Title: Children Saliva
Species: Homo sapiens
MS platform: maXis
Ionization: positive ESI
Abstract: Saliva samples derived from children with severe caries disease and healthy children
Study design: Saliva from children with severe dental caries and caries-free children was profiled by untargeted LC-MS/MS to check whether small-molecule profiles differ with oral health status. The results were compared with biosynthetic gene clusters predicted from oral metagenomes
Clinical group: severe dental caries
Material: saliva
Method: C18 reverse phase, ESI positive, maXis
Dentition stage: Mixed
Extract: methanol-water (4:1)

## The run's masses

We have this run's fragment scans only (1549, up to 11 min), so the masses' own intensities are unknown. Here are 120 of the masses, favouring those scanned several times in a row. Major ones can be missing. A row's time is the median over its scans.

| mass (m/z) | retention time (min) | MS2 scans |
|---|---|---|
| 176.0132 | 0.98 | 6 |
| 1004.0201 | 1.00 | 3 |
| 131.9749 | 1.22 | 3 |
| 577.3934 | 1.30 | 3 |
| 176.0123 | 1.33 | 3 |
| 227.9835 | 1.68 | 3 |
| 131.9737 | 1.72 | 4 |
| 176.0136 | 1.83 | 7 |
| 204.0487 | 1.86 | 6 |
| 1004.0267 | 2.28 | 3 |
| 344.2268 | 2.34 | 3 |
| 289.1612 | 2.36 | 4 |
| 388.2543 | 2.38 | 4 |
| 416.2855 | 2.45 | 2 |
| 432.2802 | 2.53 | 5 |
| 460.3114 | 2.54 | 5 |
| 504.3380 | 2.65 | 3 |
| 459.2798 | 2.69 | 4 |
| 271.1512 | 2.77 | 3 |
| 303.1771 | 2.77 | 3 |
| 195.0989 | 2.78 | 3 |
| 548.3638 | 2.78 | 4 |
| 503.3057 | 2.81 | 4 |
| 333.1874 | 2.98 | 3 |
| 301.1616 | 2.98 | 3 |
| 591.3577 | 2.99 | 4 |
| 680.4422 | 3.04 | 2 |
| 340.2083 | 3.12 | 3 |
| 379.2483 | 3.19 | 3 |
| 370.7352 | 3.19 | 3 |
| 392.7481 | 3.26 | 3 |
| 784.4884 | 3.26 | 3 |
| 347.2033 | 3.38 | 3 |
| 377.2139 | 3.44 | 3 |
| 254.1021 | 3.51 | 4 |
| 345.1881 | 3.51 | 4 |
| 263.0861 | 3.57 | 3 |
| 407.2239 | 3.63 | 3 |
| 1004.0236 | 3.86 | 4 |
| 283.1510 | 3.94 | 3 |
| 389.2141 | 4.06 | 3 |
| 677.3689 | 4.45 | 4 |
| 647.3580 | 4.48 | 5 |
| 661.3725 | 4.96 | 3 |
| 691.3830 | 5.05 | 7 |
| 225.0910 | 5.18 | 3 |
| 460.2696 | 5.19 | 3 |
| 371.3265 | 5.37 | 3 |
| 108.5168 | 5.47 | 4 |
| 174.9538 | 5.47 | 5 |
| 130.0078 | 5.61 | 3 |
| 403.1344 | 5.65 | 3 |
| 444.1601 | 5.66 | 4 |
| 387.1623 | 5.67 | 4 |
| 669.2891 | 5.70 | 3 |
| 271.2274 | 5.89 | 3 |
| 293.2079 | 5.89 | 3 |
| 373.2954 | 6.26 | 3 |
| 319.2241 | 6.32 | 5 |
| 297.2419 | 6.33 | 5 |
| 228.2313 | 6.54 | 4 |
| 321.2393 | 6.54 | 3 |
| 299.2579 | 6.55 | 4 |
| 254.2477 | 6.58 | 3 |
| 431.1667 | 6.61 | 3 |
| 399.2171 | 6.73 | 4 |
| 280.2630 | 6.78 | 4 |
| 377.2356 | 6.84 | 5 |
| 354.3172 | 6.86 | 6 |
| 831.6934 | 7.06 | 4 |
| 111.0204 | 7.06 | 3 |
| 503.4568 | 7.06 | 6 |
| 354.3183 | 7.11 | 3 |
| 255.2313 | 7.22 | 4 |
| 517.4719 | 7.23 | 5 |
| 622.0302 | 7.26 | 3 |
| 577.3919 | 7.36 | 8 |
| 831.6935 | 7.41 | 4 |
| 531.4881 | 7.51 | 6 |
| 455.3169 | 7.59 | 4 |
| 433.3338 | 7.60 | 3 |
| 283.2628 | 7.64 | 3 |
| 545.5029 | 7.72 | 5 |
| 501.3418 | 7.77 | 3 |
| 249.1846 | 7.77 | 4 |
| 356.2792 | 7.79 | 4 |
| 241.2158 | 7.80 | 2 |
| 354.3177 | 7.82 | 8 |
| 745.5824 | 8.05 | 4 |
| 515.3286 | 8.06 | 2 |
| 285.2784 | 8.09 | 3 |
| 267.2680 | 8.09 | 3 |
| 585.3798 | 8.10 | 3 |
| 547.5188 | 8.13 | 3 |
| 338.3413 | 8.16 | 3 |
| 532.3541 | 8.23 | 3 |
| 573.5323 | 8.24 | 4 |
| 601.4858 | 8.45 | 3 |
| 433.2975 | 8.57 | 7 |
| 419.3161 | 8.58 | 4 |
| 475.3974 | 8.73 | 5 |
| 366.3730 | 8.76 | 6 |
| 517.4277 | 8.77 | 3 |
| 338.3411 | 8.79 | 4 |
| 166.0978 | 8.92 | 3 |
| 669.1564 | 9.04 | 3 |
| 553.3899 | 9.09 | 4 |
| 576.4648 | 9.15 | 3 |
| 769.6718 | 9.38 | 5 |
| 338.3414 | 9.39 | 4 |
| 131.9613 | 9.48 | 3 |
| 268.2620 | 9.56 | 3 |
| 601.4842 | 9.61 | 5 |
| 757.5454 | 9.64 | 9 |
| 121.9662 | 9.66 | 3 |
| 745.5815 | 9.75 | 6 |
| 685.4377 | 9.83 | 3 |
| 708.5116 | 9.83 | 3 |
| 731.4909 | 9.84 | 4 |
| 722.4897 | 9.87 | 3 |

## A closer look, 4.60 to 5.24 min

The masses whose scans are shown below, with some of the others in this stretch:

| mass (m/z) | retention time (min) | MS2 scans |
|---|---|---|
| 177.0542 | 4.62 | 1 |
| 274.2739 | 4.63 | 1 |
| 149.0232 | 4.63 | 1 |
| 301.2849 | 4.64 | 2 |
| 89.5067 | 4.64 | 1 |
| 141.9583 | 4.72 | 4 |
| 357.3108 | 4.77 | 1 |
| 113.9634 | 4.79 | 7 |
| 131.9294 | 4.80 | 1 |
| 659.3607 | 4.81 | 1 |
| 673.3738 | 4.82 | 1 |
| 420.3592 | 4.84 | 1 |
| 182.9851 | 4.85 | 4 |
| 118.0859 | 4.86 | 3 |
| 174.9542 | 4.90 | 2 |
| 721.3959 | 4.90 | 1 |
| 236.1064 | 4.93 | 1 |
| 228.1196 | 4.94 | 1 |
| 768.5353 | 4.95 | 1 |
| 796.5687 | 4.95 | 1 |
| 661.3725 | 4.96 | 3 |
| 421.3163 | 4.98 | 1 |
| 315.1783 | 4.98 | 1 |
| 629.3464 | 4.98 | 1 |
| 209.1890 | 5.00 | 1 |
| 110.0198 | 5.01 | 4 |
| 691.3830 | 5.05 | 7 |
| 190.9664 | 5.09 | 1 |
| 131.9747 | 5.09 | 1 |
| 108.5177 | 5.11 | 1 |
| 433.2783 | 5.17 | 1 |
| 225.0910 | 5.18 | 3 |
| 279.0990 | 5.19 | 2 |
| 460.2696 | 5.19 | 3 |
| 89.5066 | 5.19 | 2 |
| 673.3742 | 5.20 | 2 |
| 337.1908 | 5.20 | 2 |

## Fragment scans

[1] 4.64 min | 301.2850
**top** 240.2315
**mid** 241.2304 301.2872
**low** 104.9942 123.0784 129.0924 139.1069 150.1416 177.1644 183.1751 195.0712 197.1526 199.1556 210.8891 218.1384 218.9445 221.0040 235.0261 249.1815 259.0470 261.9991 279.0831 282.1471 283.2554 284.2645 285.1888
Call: C17H37N2O2+; most likely C17H36N2O2 as [M+H]+. No structure assigned. (p = 0.90).
Fragment ions:
- 301.2872 = C17H37N2O2+ (precursor)
- 240.2315 = C15H30NO+ (C2H7NO lost)
- 183.1751 = C12H23O+ (C5H14N2O lost)

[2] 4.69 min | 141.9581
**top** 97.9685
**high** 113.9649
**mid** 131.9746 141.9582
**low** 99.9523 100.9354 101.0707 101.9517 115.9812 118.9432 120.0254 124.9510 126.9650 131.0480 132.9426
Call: Likely inorganic or metal-containing ion. (p = 0.80)

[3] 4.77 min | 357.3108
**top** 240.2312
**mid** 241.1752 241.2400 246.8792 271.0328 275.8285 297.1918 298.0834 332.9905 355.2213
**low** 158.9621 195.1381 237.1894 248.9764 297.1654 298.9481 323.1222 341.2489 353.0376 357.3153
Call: Ion formula probably C20H41N2O3+. (p = 0.65).
Fragment ions:
- 240.2312 = C15H30NO+ (C5H11NO2 lost)
- 195.1381 = C12H19O2+

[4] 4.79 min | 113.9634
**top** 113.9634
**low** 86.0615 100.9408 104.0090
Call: Ion formula probably CH3NNaP2+. Another ion of the same compound would help confirm this.

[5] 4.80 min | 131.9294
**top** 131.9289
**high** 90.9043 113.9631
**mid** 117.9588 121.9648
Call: Likely inorganic or metal-containing ion. (p = 0.80)

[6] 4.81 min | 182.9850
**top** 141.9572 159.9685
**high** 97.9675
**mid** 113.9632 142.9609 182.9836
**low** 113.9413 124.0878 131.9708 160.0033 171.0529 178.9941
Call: Likely inorganic or metal-containing ion. (p = 0.80)

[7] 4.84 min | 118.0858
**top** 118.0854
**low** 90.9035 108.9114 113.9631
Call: Ion formula probably C5H12NO2+.

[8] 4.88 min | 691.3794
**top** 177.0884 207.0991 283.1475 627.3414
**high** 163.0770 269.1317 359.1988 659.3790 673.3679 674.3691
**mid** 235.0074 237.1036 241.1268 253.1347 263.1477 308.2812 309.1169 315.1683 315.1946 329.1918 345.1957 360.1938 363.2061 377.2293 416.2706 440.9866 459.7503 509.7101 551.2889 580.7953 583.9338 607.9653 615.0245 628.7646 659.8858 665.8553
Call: Best formula C40H49F3N4O3 as [M+H]+; not identified further.
Fragment ions:
- 673.3679 = C40H48F3N4O2+ (H2O lost)
- 659.3790 = C39H49F2N4O3+ (CHF lost)
- 627.3414 = C39H45F2N2O3+ (CH5FN2 lost)
- 263.1477 = C11H18F3N4+
- 177.0884 = C9H12F3+
- 163.0770 = C7H12FO3+

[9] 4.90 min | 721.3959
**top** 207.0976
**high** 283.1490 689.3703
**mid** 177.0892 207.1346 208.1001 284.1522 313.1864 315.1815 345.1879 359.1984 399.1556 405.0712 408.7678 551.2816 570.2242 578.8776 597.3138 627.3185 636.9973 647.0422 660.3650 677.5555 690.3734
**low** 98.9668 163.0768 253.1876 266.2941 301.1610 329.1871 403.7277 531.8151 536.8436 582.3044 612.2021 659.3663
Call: Ion formula probably C43H53N4O6+. (p = 0.84).
Ranked candidates for C43H52N4O6 [M+H]+:
- 0.20 CCC1CC2CN3CCc4c([nH]c5c(-c6c(OC)ccc7c8c([nH]c67)C6(C(=O)OC)CC7CC(CC)C6N(CC8)C7)c(O)ccc45)C(C(=O)OC)(C2)C13
- 0.04 COC(=O)C1=C2Nc3ccccc3C23CCN2C(O)C4(CC5CC67CCOC6CCN6CCC(C5N(c5ccccc5OC)C4)C67)C4OCCC4(C1)C23
- 0.76 other
Fragment ions:
- 689.3703 = C42H49N4O5+ (CH4O lost)
- 597.3138 = C40H41N2O3+
- 551.2816 = C36H39O5+ (C7H14N4O lost)
- 399.1556 = C21H23N2O6+
- 345.1879 = C15H27N3O6+•
- 329.1871 = C19H25N2O3+
- 313.1864 = C14H25N4O4+
- 283.1490 = C22H19+
- 253.1876 = C9H25N4O4+
- 207.1346 = C8H19N2O4+
- 207.0976 = C7H15N2O5+
- 177.0892 = C9H11N3O+•

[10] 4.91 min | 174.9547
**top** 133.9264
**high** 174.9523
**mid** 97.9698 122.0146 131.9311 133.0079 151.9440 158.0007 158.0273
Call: Likely inorganic or metal-containing ion. This scan alone may not settle the call. (p = 0.67)

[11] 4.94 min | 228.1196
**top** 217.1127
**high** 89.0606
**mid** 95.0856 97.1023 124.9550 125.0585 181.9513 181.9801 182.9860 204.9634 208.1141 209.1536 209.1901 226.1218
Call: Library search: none. No formula scored well. Losses from the precursor: HF to 208.1141. By mass alone: 89.0606 C4H9O2+.

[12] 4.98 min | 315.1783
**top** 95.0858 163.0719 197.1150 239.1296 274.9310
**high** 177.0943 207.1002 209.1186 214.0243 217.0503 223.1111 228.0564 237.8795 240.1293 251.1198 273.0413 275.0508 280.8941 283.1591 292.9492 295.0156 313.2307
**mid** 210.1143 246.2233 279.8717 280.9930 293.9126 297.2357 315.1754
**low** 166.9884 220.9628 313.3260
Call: Ion formula probably C14H28NaO6+. Much of the strong signal is not assigned to this ion.

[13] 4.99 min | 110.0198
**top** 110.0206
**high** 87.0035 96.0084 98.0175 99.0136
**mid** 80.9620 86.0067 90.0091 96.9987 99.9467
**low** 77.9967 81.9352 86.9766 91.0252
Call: Likely inorganic or metal-containing ion. This scan alone may not settle the call. (p = 0.74)

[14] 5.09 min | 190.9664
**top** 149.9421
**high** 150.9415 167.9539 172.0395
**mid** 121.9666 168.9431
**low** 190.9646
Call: Likely inorganic or metal-containing ion. (p = 0.80)

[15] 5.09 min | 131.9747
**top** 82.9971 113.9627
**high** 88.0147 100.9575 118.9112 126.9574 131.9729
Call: Likely inorganic or metal-containing ion. This scan alone may not settle the call. (p = 0.57)

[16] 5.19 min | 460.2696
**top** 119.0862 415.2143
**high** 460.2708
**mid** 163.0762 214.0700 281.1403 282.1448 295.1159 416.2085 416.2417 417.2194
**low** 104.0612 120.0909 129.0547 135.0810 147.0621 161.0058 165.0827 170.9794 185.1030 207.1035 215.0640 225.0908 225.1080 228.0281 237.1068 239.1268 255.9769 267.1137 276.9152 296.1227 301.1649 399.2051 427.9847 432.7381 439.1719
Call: Ion formula probably C27H34N5O2+. This scan alone may not settle the call. (p = 0.75).
Fragment ions:
- 460.2708 = C27H34N5O2+ (precursor)
- 416.2417 = C25H30N5O+ (C2H4O lost)
- 416.2085 = C24H26N5O2+ (C3H8 lost)
- 415.2143 = C25H27N4O2+ (C2H7N lost)
- 399.2051 = C26H27N2O2+ (CH7N3 lost)
- 301.1649 = C16H21N4O2+ (C11H13N lost)
- 281.1403 = C16H17N4O+ (C11H17NO lost)
- 267.1137 = C16H15N2O2+ (C11H19N3 lost)
- 225.0908 = C15H13O2+
- 185.1030 = C7H13N4O2+
- 163.0762 = C10H11O2+
- 135.0810 = C9H11O+
- 119.0862 = C9H11+

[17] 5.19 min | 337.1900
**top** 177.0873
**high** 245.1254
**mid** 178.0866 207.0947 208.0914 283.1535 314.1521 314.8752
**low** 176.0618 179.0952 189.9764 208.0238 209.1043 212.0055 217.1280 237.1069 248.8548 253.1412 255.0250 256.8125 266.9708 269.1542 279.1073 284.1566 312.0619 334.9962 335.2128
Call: Ion formula probably C21H25N2O2+. Much of the strong signal is not assigned to this ion.

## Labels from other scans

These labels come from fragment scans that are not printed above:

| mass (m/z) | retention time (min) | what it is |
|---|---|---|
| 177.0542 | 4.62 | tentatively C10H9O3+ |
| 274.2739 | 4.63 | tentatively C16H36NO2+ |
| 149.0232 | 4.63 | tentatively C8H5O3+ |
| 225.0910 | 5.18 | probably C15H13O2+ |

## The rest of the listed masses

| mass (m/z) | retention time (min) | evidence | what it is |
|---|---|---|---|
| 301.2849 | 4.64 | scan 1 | probably C17H36N2O2 [M+H]+ |
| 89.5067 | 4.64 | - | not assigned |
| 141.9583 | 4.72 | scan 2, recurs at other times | probably an inorganic or metal-containing ion (perhaps background, or a peak's tail) |
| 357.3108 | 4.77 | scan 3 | tentatively C20H41N2O3+ |
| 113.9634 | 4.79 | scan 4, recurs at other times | tentatively CH3NNaP2+ (perhaps background, or a peak's tail) |
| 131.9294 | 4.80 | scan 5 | probably an inorganic or metal-containing ion |
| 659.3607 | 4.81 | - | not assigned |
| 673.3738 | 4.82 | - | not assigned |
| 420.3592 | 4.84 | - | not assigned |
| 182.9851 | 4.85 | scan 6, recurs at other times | probably an inorganic or metal-containing ion (perhaps background, or a peak's tail) |
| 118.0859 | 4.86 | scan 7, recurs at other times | tentatively C5H12NO2+ (perhaps background, or a peak's tail) |
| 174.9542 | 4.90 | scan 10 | probably an inorganic or metal-containing ion |
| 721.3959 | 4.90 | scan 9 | tentatively C43H53N4O6+ |
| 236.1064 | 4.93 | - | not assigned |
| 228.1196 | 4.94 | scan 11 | not assigned |
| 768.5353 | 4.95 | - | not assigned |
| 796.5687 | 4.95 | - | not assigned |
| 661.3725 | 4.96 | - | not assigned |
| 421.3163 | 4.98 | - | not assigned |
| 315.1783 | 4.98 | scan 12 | tentatively C14H28NaO6+ (the spectrum may be mixed) |
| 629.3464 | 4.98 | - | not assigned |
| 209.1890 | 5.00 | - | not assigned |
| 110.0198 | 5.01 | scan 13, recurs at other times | probably an inorganic or metal-containing ion (perhaps background, or a peak's tail) |
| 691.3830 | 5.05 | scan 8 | probably C40H49F3N4O3 [M+H]+ |
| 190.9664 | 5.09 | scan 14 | probably an inorganic or metal-containing ion |
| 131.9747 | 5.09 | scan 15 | probably an inorganic or metal-containing ion |
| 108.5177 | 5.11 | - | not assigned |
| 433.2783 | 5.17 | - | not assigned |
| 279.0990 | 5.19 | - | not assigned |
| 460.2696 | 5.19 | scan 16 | tentatively C27H34N5O2+ |
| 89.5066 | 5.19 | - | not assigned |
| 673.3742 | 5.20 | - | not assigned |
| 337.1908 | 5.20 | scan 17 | tentatively C21H25N2O2+ (the spectrum may be mixed) |